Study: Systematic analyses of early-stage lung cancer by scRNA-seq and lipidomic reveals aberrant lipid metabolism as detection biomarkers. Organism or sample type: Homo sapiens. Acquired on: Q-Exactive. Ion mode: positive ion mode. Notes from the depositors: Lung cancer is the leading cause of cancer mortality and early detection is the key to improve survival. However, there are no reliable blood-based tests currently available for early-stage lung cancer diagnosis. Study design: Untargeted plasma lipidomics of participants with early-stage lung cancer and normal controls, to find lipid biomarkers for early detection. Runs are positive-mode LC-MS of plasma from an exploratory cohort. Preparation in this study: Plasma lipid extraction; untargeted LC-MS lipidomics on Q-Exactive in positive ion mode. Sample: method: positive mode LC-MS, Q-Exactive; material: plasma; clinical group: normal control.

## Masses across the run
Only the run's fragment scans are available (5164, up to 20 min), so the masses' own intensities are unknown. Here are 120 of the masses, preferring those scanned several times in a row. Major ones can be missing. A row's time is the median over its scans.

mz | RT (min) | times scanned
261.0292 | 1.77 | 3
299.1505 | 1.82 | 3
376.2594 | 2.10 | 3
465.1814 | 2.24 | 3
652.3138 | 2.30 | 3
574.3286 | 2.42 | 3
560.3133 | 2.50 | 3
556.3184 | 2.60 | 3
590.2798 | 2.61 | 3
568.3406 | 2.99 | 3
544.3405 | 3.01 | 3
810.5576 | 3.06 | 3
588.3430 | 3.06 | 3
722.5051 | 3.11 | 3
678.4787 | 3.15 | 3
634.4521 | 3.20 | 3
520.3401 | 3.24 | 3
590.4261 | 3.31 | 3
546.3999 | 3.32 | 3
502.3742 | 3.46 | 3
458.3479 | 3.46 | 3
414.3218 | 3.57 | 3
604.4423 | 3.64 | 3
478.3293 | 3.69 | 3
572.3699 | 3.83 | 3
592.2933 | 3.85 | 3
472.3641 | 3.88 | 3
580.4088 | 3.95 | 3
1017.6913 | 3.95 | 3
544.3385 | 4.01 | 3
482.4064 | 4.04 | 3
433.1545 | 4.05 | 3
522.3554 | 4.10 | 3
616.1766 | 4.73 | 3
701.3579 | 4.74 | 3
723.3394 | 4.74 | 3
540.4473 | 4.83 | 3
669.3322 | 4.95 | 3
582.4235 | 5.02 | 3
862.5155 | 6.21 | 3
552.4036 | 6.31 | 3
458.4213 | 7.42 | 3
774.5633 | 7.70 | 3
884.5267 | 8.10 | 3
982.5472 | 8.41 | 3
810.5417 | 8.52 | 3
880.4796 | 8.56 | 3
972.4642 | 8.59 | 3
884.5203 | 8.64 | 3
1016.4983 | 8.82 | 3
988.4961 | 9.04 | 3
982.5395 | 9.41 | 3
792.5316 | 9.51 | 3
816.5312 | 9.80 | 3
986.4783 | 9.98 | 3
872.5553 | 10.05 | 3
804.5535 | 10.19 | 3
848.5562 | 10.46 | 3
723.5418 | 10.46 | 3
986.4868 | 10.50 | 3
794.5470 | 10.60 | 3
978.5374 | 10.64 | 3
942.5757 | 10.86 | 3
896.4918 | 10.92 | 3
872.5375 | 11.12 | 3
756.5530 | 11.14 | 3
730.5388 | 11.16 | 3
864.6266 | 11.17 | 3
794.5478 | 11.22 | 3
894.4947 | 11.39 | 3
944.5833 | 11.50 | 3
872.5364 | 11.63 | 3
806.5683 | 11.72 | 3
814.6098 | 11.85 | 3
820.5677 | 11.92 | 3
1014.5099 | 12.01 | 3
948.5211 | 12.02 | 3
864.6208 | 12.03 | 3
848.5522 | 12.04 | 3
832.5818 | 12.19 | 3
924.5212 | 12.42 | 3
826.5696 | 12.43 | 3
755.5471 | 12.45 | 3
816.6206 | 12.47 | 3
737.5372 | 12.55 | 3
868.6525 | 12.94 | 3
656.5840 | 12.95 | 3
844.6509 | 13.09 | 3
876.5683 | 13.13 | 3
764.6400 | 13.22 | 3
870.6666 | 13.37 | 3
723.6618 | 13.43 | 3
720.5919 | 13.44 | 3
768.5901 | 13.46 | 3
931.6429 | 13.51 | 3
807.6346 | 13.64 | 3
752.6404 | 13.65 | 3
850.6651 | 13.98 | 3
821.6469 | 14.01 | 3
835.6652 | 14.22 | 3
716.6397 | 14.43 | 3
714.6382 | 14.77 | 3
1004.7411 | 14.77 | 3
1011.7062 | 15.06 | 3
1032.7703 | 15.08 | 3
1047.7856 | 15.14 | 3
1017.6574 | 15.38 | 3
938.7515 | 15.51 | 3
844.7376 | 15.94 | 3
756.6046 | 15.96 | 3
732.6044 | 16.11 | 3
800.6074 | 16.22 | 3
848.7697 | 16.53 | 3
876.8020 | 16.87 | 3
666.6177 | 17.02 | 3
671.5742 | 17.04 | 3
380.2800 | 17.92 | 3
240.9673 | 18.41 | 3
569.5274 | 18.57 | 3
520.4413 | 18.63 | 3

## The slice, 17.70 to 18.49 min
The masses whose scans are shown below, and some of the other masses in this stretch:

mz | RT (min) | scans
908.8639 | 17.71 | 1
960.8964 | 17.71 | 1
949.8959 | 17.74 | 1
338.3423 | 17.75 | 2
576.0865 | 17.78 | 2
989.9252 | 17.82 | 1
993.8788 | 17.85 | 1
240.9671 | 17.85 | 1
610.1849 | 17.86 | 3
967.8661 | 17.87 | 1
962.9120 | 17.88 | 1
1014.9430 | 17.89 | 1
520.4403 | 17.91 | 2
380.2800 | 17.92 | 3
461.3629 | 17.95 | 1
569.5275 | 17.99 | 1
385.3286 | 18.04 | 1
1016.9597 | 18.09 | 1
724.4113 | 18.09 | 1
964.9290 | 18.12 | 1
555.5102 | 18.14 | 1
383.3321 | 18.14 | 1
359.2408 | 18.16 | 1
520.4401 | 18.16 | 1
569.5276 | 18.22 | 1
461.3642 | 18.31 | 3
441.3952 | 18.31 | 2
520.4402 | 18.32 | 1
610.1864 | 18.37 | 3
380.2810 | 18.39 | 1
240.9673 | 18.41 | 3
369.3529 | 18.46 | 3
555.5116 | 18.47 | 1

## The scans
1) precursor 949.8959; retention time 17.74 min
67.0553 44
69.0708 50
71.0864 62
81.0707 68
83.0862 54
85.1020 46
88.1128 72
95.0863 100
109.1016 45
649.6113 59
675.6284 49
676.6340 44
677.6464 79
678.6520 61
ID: Composition C60H118NO6+; not identified further. Confidence 0.94. Class: Glycerolipids. The selected precursor is its M+1 isotope peak.

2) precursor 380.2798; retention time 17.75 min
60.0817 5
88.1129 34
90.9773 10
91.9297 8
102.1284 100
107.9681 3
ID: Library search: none. Formula candidates: C22H38NO4+, score 0.55. If C22H38NO4+: assigned product ions: 102.1284 C6H16N+, 88.1129 C5H14N+, 60.0817 C3H10N+.

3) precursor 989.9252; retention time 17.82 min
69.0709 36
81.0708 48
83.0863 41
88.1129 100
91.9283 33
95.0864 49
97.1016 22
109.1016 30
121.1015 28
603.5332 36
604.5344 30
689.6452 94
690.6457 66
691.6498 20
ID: Composition C63H122NO6+; not identified further. Confidence 0.96. Class: Glycerolipids. The selected precursor is its M+1 isotope peak.

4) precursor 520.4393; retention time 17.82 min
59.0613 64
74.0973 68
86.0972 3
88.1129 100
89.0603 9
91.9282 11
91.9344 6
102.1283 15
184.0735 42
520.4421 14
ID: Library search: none. No formula scored well. Small ions: 102.1283 C6H16N+, 89.0603 C4H9O2+, 88.1129 C5H14N+, 74.0973 C4H12N+, 59.0613 C2H7N2+.

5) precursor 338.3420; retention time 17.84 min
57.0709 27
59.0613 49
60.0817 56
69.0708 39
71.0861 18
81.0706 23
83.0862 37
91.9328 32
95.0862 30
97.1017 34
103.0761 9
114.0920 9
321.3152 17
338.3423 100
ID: Likely formula C22H43NO ([M+H]+, ion C22H44NO+). Confidence 0.81.
Fragment ions:
57.0709: C4H9+
60.0817: C3H10N+
69.0708: C5H9+
71.0861: C5H11+
81.0706: C6H9+
83.0862: C6H11+
95.0862: C7H11+
97.1017: C7H13+
114.0920: C6H12NO+
321.3152: C22H41O+ (NH3 lost)
338.3423: C22H44NO+ (precursor)

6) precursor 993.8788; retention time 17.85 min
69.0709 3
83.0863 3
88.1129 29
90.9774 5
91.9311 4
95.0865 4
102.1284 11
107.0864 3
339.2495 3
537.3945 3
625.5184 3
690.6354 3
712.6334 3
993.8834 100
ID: Composition C63H118NaO6+; not identified further. This ion alone may not settle the call.

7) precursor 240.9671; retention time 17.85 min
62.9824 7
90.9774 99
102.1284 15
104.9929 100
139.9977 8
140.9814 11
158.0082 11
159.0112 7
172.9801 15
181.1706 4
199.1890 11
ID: Likely salt cluster ion: C4H5O6Na4+. Confidence 0.97.

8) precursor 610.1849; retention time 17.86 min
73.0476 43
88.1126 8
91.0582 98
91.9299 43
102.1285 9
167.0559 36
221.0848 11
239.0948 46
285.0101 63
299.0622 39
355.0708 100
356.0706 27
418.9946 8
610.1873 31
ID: Reads as siloxane background ion. Confidence 0.95.

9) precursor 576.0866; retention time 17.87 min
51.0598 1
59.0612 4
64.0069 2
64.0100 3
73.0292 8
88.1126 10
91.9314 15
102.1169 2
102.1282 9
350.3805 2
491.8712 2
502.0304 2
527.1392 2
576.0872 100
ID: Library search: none. No formula scored well. Small ions: 102.1282 C6H16N+, 88.1126 C5H14N+, 73.0292 C3H5O2+, 59.0612 C2H7N2+.

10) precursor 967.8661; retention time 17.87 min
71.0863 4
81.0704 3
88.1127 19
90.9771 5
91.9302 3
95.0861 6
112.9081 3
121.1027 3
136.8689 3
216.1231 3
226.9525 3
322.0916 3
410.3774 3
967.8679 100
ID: Composition C61H116NaO6+; not identified further. This ion alone may not settle the call.

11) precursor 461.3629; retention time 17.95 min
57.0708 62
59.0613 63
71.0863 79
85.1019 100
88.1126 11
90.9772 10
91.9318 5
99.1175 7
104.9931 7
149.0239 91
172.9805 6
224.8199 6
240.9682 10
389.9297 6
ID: Tentatively CC(C)CCCCCCCCOC(=O)c1ccccc1C(=O)OCCCCCCCC(C)C or a related isomer (C29H48O4, [M+H]+). Confidence 0.51. Class: Benzene and substituted derivatives.
Fragment ions:
57.0708: C4H9+
71.0863: C5H11+
85.1019: C6H13+
99.1175: C7H15+
149.0239: C8H5O3+
Chance of each structure for C29H48O4 [M+H]+:
CC(C)CCCCCCCCOC(=O)c1ccccc1C(=O)OCCCCCCCC(C)C 8%
1-O-decyl 2-O-undecyl benzene-1,2-dicarboxylate, CCCCCCCCCCCOC(=O)c1ccccc1C(=O)OCCCCCCCCCC 8%
CC(C)CCCCCCCCCCOC(=O)c1ccccc1C(=O)OCCCCCC(C)C 5%
1-O-decyl 2-O-(9-methyldecyl) benzene-1,2-dicarboxylate, CCCCCCCCCCOC(=O)c1ccccc1C(=O)OCCCCCCCCC(C)C 4%
2-O-(8-methylnonyl) 1-O-undecyl benzene-1,2-dicarboxylate, CCCCCCCCCCCOC(=O)c1ccccc1C(=O)OCCCCCCCC(C)C 3%
not listed 72%

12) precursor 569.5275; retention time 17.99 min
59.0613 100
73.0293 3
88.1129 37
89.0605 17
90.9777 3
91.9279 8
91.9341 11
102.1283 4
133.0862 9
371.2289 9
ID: Best ion formula, uncertain: C34H69N2O4+. This ion alone may not settle the call. Confidence 0.86.
Fragment ions:
59.0613: C2H7N2+
88.1129: C5H14N+
102.1283: C6H16N+

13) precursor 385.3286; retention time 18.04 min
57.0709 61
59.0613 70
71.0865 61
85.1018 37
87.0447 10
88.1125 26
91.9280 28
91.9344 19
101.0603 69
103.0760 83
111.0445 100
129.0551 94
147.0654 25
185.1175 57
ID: Likely formula C23H44O4 ([M+H]+, ion C23H45O4+). Confidence 0.77.
Fragment ions:
57.0709: C4H9+
71.0865: C5H11+
85.1018: C6H13+
87.0447: C4H7O2+
101.0603: C5H9O2+
103.0760: C5H11O2+
111.0445: C6H7O2+
129.0551: C6H9O3+
147.0654: C6H11O4+
185.1175: C10H17O3+
Chance of each structure for C23H44O4 [M+H]+:
CCCCCCCCCCCCCOC(=O)CCCCC(=O)OCC(C)C (in silico) 8%
CCCCCCCCCCCCCOC(=O)CCCCC(=O)OCCCC (in silico) 3%
not listed 89%

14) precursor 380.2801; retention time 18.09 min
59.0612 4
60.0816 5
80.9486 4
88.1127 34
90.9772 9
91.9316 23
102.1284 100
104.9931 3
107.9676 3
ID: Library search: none. Formula candidates: C22H38NO4+, score 0.50. If right, neutral C22H37NO4, [M+H]+. If C22H38NO4+: fragments: 102.1284 C6H16N+, 88.1127 C5H14N+, 60.0816 C3H10N+.

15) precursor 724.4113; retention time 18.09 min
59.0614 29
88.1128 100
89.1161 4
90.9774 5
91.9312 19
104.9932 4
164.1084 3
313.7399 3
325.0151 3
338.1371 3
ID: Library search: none. No formula scored well. Small ions: 88.1128 C5H14N+, 59.0614 C2H7N2+.

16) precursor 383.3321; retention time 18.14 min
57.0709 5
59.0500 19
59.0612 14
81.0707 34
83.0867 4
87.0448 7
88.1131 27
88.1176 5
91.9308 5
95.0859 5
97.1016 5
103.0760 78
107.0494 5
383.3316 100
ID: Best ion formula, uncertain: C27H43O+. The call may need more than this one scan.

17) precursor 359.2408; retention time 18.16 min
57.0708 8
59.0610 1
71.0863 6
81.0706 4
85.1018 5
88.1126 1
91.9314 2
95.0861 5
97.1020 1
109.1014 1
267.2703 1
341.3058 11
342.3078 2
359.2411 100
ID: Likely formula C17H36O6 ([M+Na]+, ion C17H36NaO6+). Confidence 0.88. Class: Organooxygen compounds. This ion alone may not settle the call.
Fragment ions:
57.0708: C4H9+
71.0863: C5H11+
81.0706: C6H9+
85.1018: C6H13+
95.0861: C7H11+
97.1020: C7H13+
109.1014: C8H13+
359.2411: C17H36NaO6+ (precursor)

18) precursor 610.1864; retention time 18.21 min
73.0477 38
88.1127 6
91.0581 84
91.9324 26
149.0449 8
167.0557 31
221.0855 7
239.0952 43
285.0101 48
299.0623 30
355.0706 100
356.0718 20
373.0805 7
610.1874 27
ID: Reads as siloxane background ion. Confidence 0.95.

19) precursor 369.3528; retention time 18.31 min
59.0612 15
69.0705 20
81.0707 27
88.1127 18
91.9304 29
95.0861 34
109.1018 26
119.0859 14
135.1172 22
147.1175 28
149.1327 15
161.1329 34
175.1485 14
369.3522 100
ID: Tentatively 5-beta-cholestan-3-beta,6-beta-diol, CC(C)CCCC(C)C1CCC2C3CC(O)C4CC(O)CCC4(C)C3CCC12C or a related isomer (C27H48O2, [M+H-2H2O]+). Confidence 0.66.
Fragment ions:
69.0705: C5H9+
81.0707: C6H9+
95.0861: C7H11+
109.1018: C8H13+
119.0859: C9H11+
135.1172: C10H15+
147.1175: C11H15+
149.1327: C11H17+
161.1329: C12H17+
175.1485: C13H19+ (C14H26 lost)
369.3522: C27H45+ (precursor)

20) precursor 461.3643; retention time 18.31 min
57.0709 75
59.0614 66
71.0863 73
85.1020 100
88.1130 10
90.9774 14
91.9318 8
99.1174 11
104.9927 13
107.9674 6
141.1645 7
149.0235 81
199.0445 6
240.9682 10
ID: Tentatively CC(C)CCCCCCCCOC(=O)c1ccccc1C(=O)OCCCCCCCC(C)C or a related isomer (C29H48O4, [M+H]+). Confidence 0.51.
Fragment ions:
57.0709: C4H9+
71.0863: C5H11+
85.1020: C6H13+
99.1174: C7H15+
141.1645: C10H21+
149.0235: C8H5O3+
Chance of each structure for C29H48O4 [M+H]+:
CC(C)CCCCCCCCOC(=O)c1ccccc1C(=O)OCCCCCCCC(C)C 8%
1-O-decyl 2-O-undecyl benzene-1,2-dicarboxylate, CCCCCCCCCCCOC(=O)c1ccccc1C(=O)OCCCCCCCCCC 8%
CC(C)CCCCCCCCCCOC(=O)c1ccccc1C(=O)OCCCCCC(C)C 5%
1-O-decyl 2-O-(9-methyldecyl) benzene-1,2-dicarboxylate, CCCCCCCCCCOC(=O)c1ccccc1C(=O)OCCCCCCCCC(C)C 4%
2-O-(8-methylnonyl) 1-O-undecyl benzene-1,2-dicarboxylate, CCCCCCCCCCCOC(=O)c1ccccc1C(=O)OCCCCCCCC(C)C 3%
not listed 72%

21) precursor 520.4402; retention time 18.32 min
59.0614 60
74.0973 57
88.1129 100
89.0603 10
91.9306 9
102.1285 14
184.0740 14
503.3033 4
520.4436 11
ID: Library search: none. No formula scored well. Small ions: 102.1285 C6H16N+, 89.0603 C4H9O2+, 88.1129 C5H14N+, 74.0973 C4H12N+, 59.0614 C2H7N2+.

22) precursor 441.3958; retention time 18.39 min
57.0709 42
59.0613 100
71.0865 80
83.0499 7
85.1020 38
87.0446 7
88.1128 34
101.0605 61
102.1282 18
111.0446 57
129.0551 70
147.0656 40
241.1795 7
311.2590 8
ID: Likely formula C27H52O4 ([M+H]+, ion C27H53O4+). Confidence 0.90. Class: Fatty Acyls.
Fragment ions:
57.0709: C4H9+
71.0865: C5H11+
83.0499: C5H7O+
85.1020: C6H13+
87.0446: C4H7O2+
101.0605: C5H9O2+
111.0446: C6H7O2+
129.0551: C6H9O3+
147.0656: C6H11O4+
241.1795: C14H25O3+
311.2590: C19H35O3+ (C8H18O lost)
Chance of each structure for C27H52O4 [M+H]+:
CCCCCCCCCCCCCOC(=O)CCCCC(=O)OCCCCCCCC (in silico) 14%
not listed 86%

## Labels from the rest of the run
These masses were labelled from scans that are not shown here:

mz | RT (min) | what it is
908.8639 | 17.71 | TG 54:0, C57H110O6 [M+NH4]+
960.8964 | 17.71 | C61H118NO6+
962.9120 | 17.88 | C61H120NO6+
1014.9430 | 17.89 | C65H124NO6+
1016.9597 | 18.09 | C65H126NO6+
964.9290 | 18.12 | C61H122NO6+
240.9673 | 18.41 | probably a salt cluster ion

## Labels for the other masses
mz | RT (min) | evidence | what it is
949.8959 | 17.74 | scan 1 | perhaps an isotope peak of C60H118NO6+
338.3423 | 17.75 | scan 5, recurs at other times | probably C22H43NO [M+H]+ (perhaps background, or a peak's tail)
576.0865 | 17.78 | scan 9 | unlabelled
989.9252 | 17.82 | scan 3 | perhaps an isotope peak of C63H122NO6+
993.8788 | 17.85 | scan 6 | probably C63H118NaO6+
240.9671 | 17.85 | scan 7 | probably a salt cluster ion
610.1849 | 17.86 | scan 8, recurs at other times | probably a siloxane background ion (perhaps background, or a peak's tail)
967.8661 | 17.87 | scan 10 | probably C61H116NaO6+
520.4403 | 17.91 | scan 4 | unlabelled
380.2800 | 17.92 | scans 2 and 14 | unlabelled
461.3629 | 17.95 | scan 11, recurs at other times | tentatively CC(C)CCCCCCCCOC(=O)c1ccccc1C(=O)OCCCCCCCC(C)C or an isomer, C29H48O4 [M+H]+, usually a lab contaminant (perhaps background, or a peak's tail)
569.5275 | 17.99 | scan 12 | tentatively C34H69N2O4+
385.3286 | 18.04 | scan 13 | probably C23H44O4 [M+H]+
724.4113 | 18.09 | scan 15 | unlabelled
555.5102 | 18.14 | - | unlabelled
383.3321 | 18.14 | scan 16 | tentatively C27H43O+
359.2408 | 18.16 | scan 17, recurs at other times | probably C17H36O6 [M+Na]+ (perhaps background, or a peak's tail)
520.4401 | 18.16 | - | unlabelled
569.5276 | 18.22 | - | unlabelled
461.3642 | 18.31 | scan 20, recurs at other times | tentatively CC(C)CCCCCCCCOC(=O)c1ccccc1C(=O)OCCCCCCCC(C)C or an isomer, C29H48O4 [M+H]+, usually a lab contaminant (perhaps background, or a peak's tail)
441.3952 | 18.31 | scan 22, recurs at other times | probably C27H52O4 [M+H]+ (perhaps background, or a peak's tail)
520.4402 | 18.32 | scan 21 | unlabelled
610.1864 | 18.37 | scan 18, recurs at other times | probably a siloxane background ion (perhaps background, or a peak's tail)
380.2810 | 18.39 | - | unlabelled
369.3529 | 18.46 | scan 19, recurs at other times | tentatively 5-beta-cholestan-3-beta,6-beta-diol or an isomer, C27H48O2 [M+H-2H2O]+ (perhaps background, or a peak's tail)
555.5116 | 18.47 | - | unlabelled